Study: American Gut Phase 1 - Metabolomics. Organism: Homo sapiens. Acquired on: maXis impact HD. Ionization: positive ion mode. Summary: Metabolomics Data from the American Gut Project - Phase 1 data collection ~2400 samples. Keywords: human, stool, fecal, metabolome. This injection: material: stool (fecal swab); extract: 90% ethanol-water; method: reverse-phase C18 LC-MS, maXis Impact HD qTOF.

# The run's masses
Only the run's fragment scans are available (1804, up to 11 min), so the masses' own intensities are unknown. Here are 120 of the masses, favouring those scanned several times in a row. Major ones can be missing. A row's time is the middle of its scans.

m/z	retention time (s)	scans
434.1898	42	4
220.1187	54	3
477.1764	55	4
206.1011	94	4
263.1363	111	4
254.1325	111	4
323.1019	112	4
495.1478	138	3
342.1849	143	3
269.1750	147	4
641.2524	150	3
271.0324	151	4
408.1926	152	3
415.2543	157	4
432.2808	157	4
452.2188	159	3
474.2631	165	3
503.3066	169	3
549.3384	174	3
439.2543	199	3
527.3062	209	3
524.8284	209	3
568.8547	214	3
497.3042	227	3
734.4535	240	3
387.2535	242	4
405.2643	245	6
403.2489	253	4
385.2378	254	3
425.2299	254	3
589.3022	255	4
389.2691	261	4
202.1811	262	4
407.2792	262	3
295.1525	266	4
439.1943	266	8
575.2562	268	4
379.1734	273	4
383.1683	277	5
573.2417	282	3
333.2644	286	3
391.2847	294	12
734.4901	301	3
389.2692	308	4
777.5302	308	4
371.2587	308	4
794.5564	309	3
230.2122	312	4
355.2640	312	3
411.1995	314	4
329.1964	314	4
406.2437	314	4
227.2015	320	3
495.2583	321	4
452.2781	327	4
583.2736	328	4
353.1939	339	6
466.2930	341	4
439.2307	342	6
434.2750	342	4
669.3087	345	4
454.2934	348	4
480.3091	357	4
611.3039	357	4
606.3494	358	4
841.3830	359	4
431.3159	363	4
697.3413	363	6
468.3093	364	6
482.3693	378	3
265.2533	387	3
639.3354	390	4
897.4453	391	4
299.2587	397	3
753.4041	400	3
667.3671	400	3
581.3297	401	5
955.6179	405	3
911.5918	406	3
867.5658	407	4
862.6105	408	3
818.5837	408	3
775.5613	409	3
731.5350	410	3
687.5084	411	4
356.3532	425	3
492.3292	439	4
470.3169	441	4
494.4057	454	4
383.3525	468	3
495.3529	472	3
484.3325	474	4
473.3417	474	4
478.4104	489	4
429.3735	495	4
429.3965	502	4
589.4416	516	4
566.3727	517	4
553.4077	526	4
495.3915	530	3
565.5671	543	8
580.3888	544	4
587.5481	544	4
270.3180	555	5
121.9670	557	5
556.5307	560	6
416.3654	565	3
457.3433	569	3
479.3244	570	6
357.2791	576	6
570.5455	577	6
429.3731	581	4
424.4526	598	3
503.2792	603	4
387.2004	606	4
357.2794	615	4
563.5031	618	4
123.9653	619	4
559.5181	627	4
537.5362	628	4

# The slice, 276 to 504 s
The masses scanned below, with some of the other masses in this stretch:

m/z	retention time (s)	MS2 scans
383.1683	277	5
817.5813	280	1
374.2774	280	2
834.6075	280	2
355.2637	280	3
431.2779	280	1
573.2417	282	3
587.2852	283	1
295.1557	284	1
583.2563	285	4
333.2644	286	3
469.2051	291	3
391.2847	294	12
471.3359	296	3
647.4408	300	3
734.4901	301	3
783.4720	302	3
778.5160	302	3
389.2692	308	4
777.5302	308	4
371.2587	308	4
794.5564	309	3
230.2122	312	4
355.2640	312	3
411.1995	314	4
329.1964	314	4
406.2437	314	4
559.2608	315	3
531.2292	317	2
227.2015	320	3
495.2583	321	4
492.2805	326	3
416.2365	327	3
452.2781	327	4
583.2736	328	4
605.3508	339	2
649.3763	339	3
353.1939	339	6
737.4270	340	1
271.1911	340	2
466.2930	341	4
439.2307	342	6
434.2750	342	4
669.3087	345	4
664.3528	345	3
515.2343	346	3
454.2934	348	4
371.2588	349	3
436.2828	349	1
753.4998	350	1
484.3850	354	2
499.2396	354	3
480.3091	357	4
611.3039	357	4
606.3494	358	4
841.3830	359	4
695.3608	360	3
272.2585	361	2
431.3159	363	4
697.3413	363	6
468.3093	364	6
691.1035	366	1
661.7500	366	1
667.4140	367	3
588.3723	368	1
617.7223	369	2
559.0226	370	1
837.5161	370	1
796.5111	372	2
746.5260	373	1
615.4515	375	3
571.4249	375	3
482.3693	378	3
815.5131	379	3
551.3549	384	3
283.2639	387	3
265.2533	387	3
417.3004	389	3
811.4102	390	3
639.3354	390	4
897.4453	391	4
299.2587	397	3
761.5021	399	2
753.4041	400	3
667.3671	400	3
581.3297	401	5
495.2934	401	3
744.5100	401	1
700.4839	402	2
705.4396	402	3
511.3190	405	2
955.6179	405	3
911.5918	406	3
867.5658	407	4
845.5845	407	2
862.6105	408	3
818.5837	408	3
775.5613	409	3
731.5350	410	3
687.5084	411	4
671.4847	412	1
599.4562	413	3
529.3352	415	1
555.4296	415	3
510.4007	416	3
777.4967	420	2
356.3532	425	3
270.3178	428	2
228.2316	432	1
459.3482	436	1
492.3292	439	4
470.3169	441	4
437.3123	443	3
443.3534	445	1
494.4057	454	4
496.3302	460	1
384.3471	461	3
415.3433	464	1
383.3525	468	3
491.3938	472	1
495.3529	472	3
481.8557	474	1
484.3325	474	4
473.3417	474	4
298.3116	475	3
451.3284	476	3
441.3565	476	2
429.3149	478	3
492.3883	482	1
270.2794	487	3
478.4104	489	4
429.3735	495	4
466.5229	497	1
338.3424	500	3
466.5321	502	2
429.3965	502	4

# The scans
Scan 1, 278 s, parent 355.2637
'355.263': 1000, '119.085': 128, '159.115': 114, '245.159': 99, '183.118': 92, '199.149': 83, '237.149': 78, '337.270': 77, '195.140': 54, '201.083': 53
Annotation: Tentative composition C24H35O2+.

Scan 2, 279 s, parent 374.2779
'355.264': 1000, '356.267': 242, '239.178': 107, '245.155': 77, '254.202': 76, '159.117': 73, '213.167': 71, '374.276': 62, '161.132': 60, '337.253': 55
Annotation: Ion formula C24H37O3+; adduct and structure open. The selected precursor is its M+1 isotope peak. Confidence 0.96.

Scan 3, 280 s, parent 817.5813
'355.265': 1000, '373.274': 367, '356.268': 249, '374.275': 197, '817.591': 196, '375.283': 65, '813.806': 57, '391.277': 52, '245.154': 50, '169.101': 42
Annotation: Tentative composition C48H81O10+. Confidence 0.72.
Peak assignments: 169.101 C13H13+; 245.154 C16H21O2+; 355.265 C24H35O2+; 373.274 C24H37O3+

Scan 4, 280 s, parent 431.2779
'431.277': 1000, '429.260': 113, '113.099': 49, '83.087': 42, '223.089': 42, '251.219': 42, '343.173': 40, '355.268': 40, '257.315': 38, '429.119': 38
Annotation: Tentative composition C24H40NaO5+. This scan alone may not settle the call.

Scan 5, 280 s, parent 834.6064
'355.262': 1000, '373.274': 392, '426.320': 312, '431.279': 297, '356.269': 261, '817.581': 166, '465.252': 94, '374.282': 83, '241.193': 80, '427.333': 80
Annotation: Tentative composition C48H84NO10+. This ion alone may not settle the call.

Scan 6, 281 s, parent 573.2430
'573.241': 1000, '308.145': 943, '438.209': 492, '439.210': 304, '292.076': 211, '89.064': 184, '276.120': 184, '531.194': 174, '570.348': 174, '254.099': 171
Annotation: Tentative composition C33H34FN2O6+. This scan alone may not settle the call. Confidence 0.65.
Peak assignments: 254.099 C16H13FNO+; 276.120 C19H15FN+; 439.210 C30H28FO2+; 531.194 C30H28FN2O6+ (loss of C3H6); 573.241 C33H34FN2O6+ precursor

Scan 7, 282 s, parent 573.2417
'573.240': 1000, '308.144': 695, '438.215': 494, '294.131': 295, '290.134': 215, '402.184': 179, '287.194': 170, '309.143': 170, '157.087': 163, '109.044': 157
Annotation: Ion C33H34FN2O6+, likely [M+H]+ of C33H33FN2O6; structure open. This scan alone may not settle the call. Confidence 0.71.
Peak assignments: 109.044 C7H6F+; 157.087 C8H13O3+; 287.194 C18H24FN2+; 290.134 C17H19FO3+•; 308.144 C23H18N+; 438.215 C25H30N2O5+•; 573.240 C33H34FN2O6+ precursor

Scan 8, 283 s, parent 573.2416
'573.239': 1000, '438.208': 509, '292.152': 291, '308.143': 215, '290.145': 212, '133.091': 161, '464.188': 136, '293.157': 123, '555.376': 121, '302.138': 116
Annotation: Ion C33H34FN2O6+, likely [M+H]+ of C33H33FN2O6; structure open. This scan alone may not settle the call. Confidence 0.73.
Peak assignments: 290.145 C16H19FN2O2+•; 292.152 C20H19FN+; 573.239 C33H34FN2O6+ precursor

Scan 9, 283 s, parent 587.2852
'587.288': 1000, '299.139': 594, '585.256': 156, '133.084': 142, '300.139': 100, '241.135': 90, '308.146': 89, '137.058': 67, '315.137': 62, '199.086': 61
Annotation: Ion C33H39N4O6+, likely [M+H]+ of C33H38N4O6; structure open. Confidence 0.74. Class: Tetrapyrroles and derivatives. This scan alone may not settle the call.
Possible structures for C33H38N4O6 [M+H]+ (probability): CC=C1C(=Cc2[nH]c(C=c3[nH]c(=CC4=NC(=O)C(CC)=C4C)c(C)c3CCC(=O)O)c(CCC(=O)O)c2C)N=C(O)C1C 27%; C=Cc1c(CC2=NC(=O)C(CCC(=O)O)=C2C)[nH]c(Cc2[nH]c(CC3=NC(=O)C(CCC(=O)O)=C3C)c(C)c2CC)c1C 4%; not listed 69%
Peak assignments: 241.135 C15H17N2O+; 299.139 C17H19N2O3+; 300.139 C21H18NO+; 315.137 C20H17N3O+•; 587.288 C33H39N4O6+ precursor

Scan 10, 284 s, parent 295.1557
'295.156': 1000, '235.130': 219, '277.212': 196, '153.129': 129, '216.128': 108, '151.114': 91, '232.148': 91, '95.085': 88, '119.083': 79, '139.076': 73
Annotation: Fragments with one fitting formula: 119.083 C4H11N2O2+.

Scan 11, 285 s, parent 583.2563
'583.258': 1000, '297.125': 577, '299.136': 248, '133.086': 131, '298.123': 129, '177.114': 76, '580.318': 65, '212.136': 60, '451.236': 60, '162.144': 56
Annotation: Tentative composition C33H35N4O6+. Confidence 0.86.
Possible structures for C33H34N4O6 [M+H]+ (probability): C=CC1=C(C)C(=O)NC1=Cc1[nH]c(Cc2[nH]c3c(c2CCC(=O)O)C(C)C2=C(C=C)C(=O)NC2=C3)c(CCC(=O)O)c1C 7%; C=CC1=C(C)C2=Cc3[nH]c(c(CCC(=O)O)c3C)C=c3[nH]c(c(C)c3CCC(=O)O)=CC3=NC(O)(OC1=N2)C(C)=C3C=C 4%; not listed 89%
Peak assignments: 297.125 C17H17N2O3+; 298.123 C21H16NO+; 299.136 C12H19N4O5+; 451.236 C25H31N4O4+; 583.258 C33H35N4O6+ precursor

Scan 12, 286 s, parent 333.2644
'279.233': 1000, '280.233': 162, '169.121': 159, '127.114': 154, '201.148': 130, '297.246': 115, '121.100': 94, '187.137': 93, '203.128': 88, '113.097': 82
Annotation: Ion C18H37O5+, likely [M+H]+ of C18H36O5; structure open. This scan alone may not settle the call. Confidence 0.72.
Peak assignments: 113.097 C7H13O+; 203.128 C10H19O4+; 279.233 C18H31O2+ (loss of 3 H2O)

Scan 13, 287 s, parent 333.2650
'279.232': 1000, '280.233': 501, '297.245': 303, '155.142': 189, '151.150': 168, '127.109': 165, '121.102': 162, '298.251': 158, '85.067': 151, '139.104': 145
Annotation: Tentative composition C18H37O5+.

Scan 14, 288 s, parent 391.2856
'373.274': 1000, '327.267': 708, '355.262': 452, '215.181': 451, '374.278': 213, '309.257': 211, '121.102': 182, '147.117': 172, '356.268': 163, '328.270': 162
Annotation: Tentative composition C24H39O4+. This scan alone may not settle the call.

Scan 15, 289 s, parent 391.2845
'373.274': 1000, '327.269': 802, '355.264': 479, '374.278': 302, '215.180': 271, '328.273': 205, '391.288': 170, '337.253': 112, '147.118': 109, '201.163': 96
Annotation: Tentative composition C24H39O4+. This scan alone may not settle the call. Confidence 0.86.
Peak assignments: 215.180 C16H23+; 327.269 C23H35O+ (loss of CH2O2 + H2O); 337.253 C24H33O+ (loss of 3 H2O); 355.264 C24H35O2+ (loss of 2 H2O); 373.274 C24H37O3+ (loss of H2O); 391.288 C24H39O4+ precursor

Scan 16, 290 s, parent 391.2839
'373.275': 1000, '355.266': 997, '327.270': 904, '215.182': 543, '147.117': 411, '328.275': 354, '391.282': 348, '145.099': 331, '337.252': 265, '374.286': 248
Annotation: Ion formula C24H39O4+; adduct and structure open.

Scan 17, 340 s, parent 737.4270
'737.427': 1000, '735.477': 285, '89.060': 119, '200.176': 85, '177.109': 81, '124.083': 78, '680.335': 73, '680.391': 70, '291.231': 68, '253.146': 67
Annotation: Fragments with one fitting formula: 89.060 C4H9O2+.

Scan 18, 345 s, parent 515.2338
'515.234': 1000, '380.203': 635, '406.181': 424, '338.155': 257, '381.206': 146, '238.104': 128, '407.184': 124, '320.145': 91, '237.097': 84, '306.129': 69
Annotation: Ion C31H32FN2O4+, likely [M+H]+ of C31H31FN2O4; structure open. Confidence 0.82.
Possible structures for C31H31FN2O4 [M+H]+ (probability): CC(C)c1c(C(=O)Nc2ccc(O)cc2)c(-c2ccccc2)c(-c2ccc(F)cc2)n1CCCCC(=O)O (in silico) 16%; not listed 84%
Peak assignments: 238.104 C16H13FN+; 306.129 C23H16N+; 406.181 C28H24NO2+; 515.234 C31H32FN2O4+ precursor

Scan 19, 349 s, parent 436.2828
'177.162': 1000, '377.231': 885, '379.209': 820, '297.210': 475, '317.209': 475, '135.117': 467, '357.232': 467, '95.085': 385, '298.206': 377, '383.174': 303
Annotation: Tentative composition C21H43NO6P+.

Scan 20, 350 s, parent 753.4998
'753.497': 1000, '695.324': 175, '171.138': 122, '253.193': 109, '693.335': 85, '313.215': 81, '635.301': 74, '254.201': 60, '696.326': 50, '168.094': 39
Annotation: Tentative composition C36H74NaO14+. This ion alone may not settle the call.

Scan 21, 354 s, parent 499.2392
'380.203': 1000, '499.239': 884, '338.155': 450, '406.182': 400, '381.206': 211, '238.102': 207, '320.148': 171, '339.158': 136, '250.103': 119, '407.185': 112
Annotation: Likely CC(C)c1c(C(=O)Nc2ccccc2)c(-c2ccccc2)c(-c2ccc(F)cc2)n1CCCCC(=O)O (C31H31FN2O3, [M+H]+). Confidence 0.73. Class: Pyrroles.
Possible structures for C31H31FN2O3 [M+H]+ (probability): CC(C)c1c(C(=O)Nc2ccccc2)c(-c2ccccc2)c(-c2ccc(F)cc2)n1CCCCC(=O)O 73%; not listed 27%
Peak assignments: 250.103 C17H13FN+; 499.239 C31H32FN2O3+ precursor

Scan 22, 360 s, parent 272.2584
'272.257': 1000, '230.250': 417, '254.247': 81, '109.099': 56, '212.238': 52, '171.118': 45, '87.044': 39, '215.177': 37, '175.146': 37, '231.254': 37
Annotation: Neutral losses: C2H4O2 to 212.238. Fragments with one fitting formula: 87.044 C4H7O2+.

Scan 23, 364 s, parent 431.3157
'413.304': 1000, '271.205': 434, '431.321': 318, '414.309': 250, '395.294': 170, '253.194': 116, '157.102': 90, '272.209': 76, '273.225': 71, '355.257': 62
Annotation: Ion formula C27H43O4+; adduct and structure open.

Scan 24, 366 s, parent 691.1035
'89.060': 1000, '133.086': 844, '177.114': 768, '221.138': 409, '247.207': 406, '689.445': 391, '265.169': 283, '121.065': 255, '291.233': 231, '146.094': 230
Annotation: Fragments with one fitting formula: 121.065 C8H9O+, 89.060 C4H9O2+.

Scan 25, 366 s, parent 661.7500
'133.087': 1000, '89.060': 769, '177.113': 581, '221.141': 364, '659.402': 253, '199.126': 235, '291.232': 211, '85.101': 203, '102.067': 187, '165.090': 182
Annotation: Fragments with one fitting formula: 102.067 C3H8N3O+, 89.060 C4H9O2+, 85.101 C6H13+.

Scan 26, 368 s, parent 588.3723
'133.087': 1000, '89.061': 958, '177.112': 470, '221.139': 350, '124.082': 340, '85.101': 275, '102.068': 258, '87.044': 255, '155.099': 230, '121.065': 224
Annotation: Fragments with one fitting formula: 121.065 C8H9O+, 89.061 C4H9O2+, 87.044 C4H7O2+, 85.101 C6H13+.

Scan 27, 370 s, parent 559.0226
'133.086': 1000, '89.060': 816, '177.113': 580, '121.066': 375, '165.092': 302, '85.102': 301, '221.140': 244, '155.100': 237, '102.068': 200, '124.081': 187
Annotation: Fragments with one fitting formula: 165.092 C10H13O2+, 121.066 C8H9O+, 89.060 C4H9O2+, 85.102 C6H13+.

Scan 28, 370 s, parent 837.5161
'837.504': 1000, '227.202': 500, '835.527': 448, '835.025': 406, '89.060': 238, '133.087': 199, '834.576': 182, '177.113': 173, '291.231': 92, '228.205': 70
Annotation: Fragments with one fitting formula: 89.060 C4H9O2+.

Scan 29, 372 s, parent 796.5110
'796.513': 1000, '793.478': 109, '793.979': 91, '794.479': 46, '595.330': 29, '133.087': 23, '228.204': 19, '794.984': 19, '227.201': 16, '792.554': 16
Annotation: No confident match or formula.

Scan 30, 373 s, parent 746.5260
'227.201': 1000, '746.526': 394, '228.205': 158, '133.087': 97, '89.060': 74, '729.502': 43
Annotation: [M+NH4]+ of C36H72O14; probably CCCCCCCCCCCC(=O)OCCOCCOCCOCCOCCOCCOCCOCCOCCOCCOCCOCCO or a near isomer. Confidence 0.72. Class: Fatty Acyls.
Peak assignments: 89.060 C4H9O2+; 227.201 C14H27O2+; 729.502 C36H73O14+ (loss of NH3); 746.526 C36H76NO14+ precursor

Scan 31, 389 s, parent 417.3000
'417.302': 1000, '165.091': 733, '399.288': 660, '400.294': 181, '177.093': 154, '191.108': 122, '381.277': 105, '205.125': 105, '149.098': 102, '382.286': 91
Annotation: Ion formula C26H41O4+; adduct and structure open. This scan alone may not settle the call.

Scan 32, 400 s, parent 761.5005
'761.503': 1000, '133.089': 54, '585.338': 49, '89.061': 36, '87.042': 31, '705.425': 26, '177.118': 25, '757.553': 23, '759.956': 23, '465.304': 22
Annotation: Tentative composition C38H74NaO13+. This ion alone may not settle the call.

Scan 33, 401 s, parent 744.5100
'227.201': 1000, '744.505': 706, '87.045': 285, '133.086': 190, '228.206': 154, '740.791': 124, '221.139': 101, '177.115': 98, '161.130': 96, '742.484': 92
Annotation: Fragments with one fitting formula: 161.130 C7H17N2O2+.

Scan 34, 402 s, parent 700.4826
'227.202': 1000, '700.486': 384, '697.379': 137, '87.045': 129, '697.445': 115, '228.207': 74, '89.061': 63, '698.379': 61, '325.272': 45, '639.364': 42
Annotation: [M+NH4]+ of C34H66O13; a weak lead is CCCCCCCCCCCC(=O)OCCOCCOCCOCCOCCOCCOCCOCCOCCOCCOC(C)=O or something close to it. This scan alone may not settle the call. Confidence 0.65.
Peak assignments: 87.045 C4H7O2+; 89.061 C4H9O2+; 227.202 C14H27O2+; 700.486 C34H70NO13+ precursor

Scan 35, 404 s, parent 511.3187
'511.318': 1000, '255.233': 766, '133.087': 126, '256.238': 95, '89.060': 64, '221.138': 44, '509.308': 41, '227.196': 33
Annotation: Fragments with one fitting formula: 89.060 C4H9O2+.

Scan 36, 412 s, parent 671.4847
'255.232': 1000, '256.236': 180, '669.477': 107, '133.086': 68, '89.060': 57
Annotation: Tentative composition C36H72KO8+. Confidence 0.70.
Possible structures for C36H72O8 [M+K]+ (probability): CCCCCCCCCCCCCC(=O)OCCOCCOCCOCCOCCOCCOCCCCCCCCCC (in silico) 17%; not listed 83%
Peak assignments: 255.232 C16H31O2+

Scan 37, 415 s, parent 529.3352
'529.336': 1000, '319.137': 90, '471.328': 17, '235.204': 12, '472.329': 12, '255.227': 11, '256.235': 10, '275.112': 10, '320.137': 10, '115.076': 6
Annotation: Tentative composition C26H50NaO9+. This scan alone may not settle the call. Confidence 0.69.
Peak assignments: 115.076 C6H11O2+; 235.204 C14H28NaO+; 275.112 C10H20NaO7+; 319.137 C12H24NaO8+; 529.336 C26H50NaO9+ precursor

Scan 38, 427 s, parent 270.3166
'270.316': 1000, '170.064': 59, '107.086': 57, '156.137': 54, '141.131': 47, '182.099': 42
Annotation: Ion formula C18H40N+; adduct and structure open. This scan alone may not settle the call.

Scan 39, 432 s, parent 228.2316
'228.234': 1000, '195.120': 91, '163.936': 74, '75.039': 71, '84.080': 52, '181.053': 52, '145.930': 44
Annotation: Ion formula C14H30NO+; adduct and structure open. This scan alone may not settle the call.

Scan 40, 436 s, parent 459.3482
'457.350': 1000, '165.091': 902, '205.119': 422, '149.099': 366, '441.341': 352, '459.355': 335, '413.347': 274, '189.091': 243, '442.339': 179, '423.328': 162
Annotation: Tentative composition C29H47O4+.

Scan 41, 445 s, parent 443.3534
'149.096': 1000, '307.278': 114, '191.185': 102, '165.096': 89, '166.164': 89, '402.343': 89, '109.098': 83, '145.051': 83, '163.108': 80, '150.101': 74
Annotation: Tentative composition C29H47O3+. Confidence 0.84.
Peak assignments: 149.096 C10H13O+

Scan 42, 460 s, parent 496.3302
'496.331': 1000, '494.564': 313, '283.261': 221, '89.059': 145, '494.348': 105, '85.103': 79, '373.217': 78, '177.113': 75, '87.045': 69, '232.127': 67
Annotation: Unassigned.

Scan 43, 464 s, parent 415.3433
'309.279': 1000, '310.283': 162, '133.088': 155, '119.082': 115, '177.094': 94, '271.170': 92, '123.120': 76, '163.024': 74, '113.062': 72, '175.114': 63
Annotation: [M+H]+ of C24H46O5; a weak lead is 2-[2-(2-hydroxyethoxy)ethoxy]ethyl (Z)-octadec-9-enoate, CCCCCCCCC=CCCCCCCCC(=O)OCCOCCOCCO or something close to it. Confidence 0.55. Class: Fatty Acyls. This scan alone may not settle the call.
Peak assignments: 309.279 C20H37O2+

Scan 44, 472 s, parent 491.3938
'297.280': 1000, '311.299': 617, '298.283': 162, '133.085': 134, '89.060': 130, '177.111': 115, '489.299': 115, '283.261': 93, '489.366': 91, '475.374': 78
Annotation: Ion formula C27H55O7+; adduct and structure open. This scan alone may not settle the call.

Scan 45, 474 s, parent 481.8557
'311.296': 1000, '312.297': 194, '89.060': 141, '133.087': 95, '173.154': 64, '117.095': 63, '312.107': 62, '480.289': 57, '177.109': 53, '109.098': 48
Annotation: Fragments with one fitting formula: 89.060 C4H9O2+.

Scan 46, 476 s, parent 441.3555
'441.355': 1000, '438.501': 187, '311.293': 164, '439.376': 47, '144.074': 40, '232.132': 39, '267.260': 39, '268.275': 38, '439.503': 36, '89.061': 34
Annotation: Tentative composition C24H50NaO5+. This ion alone may not settle the call.

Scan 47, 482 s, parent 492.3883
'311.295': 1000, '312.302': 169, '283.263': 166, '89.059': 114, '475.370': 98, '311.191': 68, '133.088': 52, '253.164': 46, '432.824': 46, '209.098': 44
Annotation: Tentative composition C26H54NO7+. This ion alone may not settle the call. Confidence 0.63.
Peak assignments: 311.295 C20H39O2+

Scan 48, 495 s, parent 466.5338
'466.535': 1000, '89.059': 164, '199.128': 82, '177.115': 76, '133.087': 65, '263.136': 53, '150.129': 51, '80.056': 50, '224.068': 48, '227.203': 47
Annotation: Tentative composition C32H68N+. This scan alone may not settle the call.

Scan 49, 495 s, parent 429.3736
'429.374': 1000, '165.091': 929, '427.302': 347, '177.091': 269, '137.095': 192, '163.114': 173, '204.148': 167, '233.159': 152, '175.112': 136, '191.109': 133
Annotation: Ion formula C29H49O2+; adduct and structure open.

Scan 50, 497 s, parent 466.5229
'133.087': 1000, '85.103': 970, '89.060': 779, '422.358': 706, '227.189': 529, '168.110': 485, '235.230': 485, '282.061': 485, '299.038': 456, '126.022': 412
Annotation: Fragments with one fitting formula: 89.060 C4H9O2+.

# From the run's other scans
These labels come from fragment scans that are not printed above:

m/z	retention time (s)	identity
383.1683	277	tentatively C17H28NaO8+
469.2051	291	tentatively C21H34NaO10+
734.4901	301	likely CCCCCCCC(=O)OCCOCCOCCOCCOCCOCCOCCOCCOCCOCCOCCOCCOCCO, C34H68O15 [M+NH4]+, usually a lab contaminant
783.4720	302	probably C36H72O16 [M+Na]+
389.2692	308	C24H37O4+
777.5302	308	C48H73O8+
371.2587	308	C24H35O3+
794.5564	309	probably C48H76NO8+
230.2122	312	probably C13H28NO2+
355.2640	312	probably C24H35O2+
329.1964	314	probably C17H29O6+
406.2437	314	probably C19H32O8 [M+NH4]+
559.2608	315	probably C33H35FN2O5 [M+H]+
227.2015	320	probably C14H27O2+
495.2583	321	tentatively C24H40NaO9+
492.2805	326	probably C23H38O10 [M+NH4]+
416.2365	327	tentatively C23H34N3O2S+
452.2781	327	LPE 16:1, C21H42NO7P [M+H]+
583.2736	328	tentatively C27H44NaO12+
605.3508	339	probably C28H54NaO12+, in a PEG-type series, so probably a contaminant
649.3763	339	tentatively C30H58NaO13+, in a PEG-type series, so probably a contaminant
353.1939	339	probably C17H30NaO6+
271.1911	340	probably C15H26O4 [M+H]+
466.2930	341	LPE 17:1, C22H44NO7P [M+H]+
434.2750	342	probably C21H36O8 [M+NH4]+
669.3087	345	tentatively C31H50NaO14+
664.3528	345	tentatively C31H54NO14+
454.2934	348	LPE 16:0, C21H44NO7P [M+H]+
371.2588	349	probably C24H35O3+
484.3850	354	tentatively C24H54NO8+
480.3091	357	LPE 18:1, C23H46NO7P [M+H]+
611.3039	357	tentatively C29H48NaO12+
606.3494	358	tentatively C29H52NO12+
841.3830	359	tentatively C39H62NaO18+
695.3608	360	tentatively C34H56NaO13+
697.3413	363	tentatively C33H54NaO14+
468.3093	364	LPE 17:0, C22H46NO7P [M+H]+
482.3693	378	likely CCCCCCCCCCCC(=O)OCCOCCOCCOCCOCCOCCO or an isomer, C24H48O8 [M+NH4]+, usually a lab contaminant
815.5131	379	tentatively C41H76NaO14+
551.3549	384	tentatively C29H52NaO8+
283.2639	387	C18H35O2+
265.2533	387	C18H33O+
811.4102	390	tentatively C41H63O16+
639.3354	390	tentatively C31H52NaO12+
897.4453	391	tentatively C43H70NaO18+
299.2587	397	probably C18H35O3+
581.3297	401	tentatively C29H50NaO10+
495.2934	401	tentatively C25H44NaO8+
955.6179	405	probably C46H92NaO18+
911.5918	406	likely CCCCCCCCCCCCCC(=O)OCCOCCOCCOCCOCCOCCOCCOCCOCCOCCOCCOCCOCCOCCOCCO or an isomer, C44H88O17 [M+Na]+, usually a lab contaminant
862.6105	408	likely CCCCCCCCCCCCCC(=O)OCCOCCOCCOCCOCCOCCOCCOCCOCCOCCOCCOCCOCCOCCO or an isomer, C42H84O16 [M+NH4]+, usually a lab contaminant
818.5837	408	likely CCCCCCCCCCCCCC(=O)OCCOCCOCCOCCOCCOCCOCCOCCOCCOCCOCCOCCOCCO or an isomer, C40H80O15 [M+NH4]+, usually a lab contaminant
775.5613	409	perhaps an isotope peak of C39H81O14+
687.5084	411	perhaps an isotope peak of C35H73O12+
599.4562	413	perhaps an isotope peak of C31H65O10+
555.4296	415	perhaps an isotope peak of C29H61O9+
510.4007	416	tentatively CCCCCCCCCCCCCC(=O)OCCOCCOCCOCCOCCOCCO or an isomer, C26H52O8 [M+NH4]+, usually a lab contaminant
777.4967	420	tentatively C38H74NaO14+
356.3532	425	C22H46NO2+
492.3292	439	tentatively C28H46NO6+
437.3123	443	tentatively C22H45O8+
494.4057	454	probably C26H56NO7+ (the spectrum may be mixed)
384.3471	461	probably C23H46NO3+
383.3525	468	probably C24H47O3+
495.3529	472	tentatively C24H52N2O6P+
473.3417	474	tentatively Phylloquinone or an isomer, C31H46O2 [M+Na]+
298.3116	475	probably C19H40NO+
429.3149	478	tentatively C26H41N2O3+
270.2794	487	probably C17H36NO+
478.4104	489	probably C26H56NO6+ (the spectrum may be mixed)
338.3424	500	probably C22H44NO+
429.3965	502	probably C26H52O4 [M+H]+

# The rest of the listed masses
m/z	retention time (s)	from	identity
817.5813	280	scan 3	tentatively C48H81O10+
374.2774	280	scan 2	perhaps an isotope peak of C24H37O3+
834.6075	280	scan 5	tentatively C48H84NO10+
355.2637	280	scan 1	tentatively C24H35O2+
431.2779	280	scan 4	tentatively C24H40NaO5+
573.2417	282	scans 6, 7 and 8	probably C33H33FN2O6 [M+H]+
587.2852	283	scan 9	probably C33H38N4O6 [M+H]+
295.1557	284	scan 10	unassigned
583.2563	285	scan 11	tentatively C33H35N4O6+
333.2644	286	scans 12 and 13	probably C18H36O5 [M+H]+
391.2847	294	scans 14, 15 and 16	tentatively C24H39O4+
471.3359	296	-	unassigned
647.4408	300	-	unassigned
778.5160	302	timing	probably [M+NH4]+ of the molecule that gives 783.4720 (C36H72O16)
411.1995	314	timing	probably [M+Na]+ of the molecule that gives 406.2437 (C19H32O8)
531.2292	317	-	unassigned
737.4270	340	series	likely a PEG-type polymer or detergent, in a series 44.026 Da apart in neutral mass
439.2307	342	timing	probably [M+Na]+ of the molecule that gives 434.2750 (C21H36O8)
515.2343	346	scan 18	probably C31H31FN2O4 [M+H]+
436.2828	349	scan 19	tentatively C21H43NO6P+
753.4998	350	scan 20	tentatively C36H74NaO14+
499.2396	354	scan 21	likely CC(C)c1c(C(=O)Nc2ccccc2)c(-c2ccccc2)c(-c2ccc(F)cc2)n1CCCCC(=O)O, C31H31FN2O3 [M+H]+
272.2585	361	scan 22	unassigned
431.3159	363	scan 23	probably C27H43O4+
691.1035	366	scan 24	unassigned
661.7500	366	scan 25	unassigned
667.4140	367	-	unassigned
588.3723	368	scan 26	unassigned
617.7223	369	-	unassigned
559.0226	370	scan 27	unassigned
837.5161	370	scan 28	unassigned
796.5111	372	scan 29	unassigned
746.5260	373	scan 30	likely CCCCCCCCCCCC(=O)OCCOCCOCCOCCOCCOCCOCCOCCOCCOCCOCCOCCO or an isomer, C36H72O14 [M+NH4]+, usually a lab contaminant
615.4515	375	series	likely a PEG-type polymer or detergent, in a series 44.026 Da apart in neutral mass
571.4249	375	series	likely a PEG-type polymer or detergent, in a series 44.026 Da apart in neutral mass
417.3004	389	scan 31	probably C26H41O4+
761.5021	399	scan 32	tentatively C38H74NaO13+
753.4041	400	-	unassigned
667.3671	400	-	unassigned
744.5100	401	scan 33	unassigned
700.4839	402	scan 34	tentatively CCCCCCCCCCCC(=O)OCCOCCOCCOCCOCCOCCOCCOCCOCCOCCOC(C)=O or an isomer, C34H66O13 [M+NH4]+, usually a lab contaminant
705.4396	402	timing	probably [M+Na]+ of the molecule that gives 700.4839 (C34H66O13), usually a lab contaminant
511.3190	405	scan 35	unassigned
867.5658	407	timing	probably [M+Na]+ of the molecule that gives 862.6105 (C42H84O16), usually a lab contaminant
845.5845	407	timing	probably [M+H]+ of the molecule that gives 862.6105 (C42H84O16), usually a lab contaminant
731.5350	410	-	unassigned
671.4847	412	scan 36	tentatively C36H72KO8+
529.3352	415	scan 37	tentatively C26H50NaO9+, in a PEG-type series, so probably a contaminant
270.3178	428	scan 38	probably C18H40N+
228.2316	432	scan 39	probably C14H30NO+
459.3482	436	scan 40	tentatively C29H47O4+
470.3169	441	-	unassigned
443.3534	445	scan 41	tentatively C29H47O3+
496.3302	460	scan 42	unassigned
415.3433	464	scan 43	tentatively 2-[2-(2-hydroxyethoxy)ethoxy]ethyl (Z)-octadec-9-enoate or an isomer, C24H46O5 [M+H]+, usually a lab contaminant
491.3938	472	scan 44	probably C27H55O7+
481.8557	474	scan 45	unassigned
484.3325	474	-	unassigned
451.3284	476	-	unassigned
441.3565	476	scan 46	tentatively C24H50NaO5+
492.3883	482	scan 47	tentatively C26H54NO7+
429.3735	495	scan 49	probably C29H49O2+
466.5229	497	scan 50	unassigned
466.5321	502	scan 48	tentatively C32H68N+

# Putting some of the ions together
- At 302 s, 2 masses probably come from one molecule, C36H72O16: 783.4720 [M+Na]+ and 778.5160 [M+NH4]+.
- At 314 s, 2 masses probably come from one molecule, C19H32O8: 406.2437 [M+NH4]+ and 411.1995 [M+Na]+.
- At 342 s, 2 masses probably come from one molecule, C21H36O8: 434.2750 [M+NH4]+ and 439.2307 [M+Na]+.
- At 402 s, 2 masses probably come from one molecule, tentatively CCCCCCCCCCCC(=O)OCCOCCOCCOCCOCCOCCOCCOCCOCCOCCOC(C)=O or an isomer (C34H66O13), usually a lab contaminant: 700.4839 [M+NH4]+ and 705.4396 [M+Na]+.
- At 408 s, 3 masses probably come from one molecule, likely CCCCCCCCCCCCCC(=O)OCCOCCOCCOCCOCCOCCOCCOCCOCCOCCOCCOCCOCCOCCO or an isomer (C42H84O16), usually a lab contaminant: 862.6105 [M+NH4]+, 845.5845 [M+H]+ and 867.5658 [M+Na]+.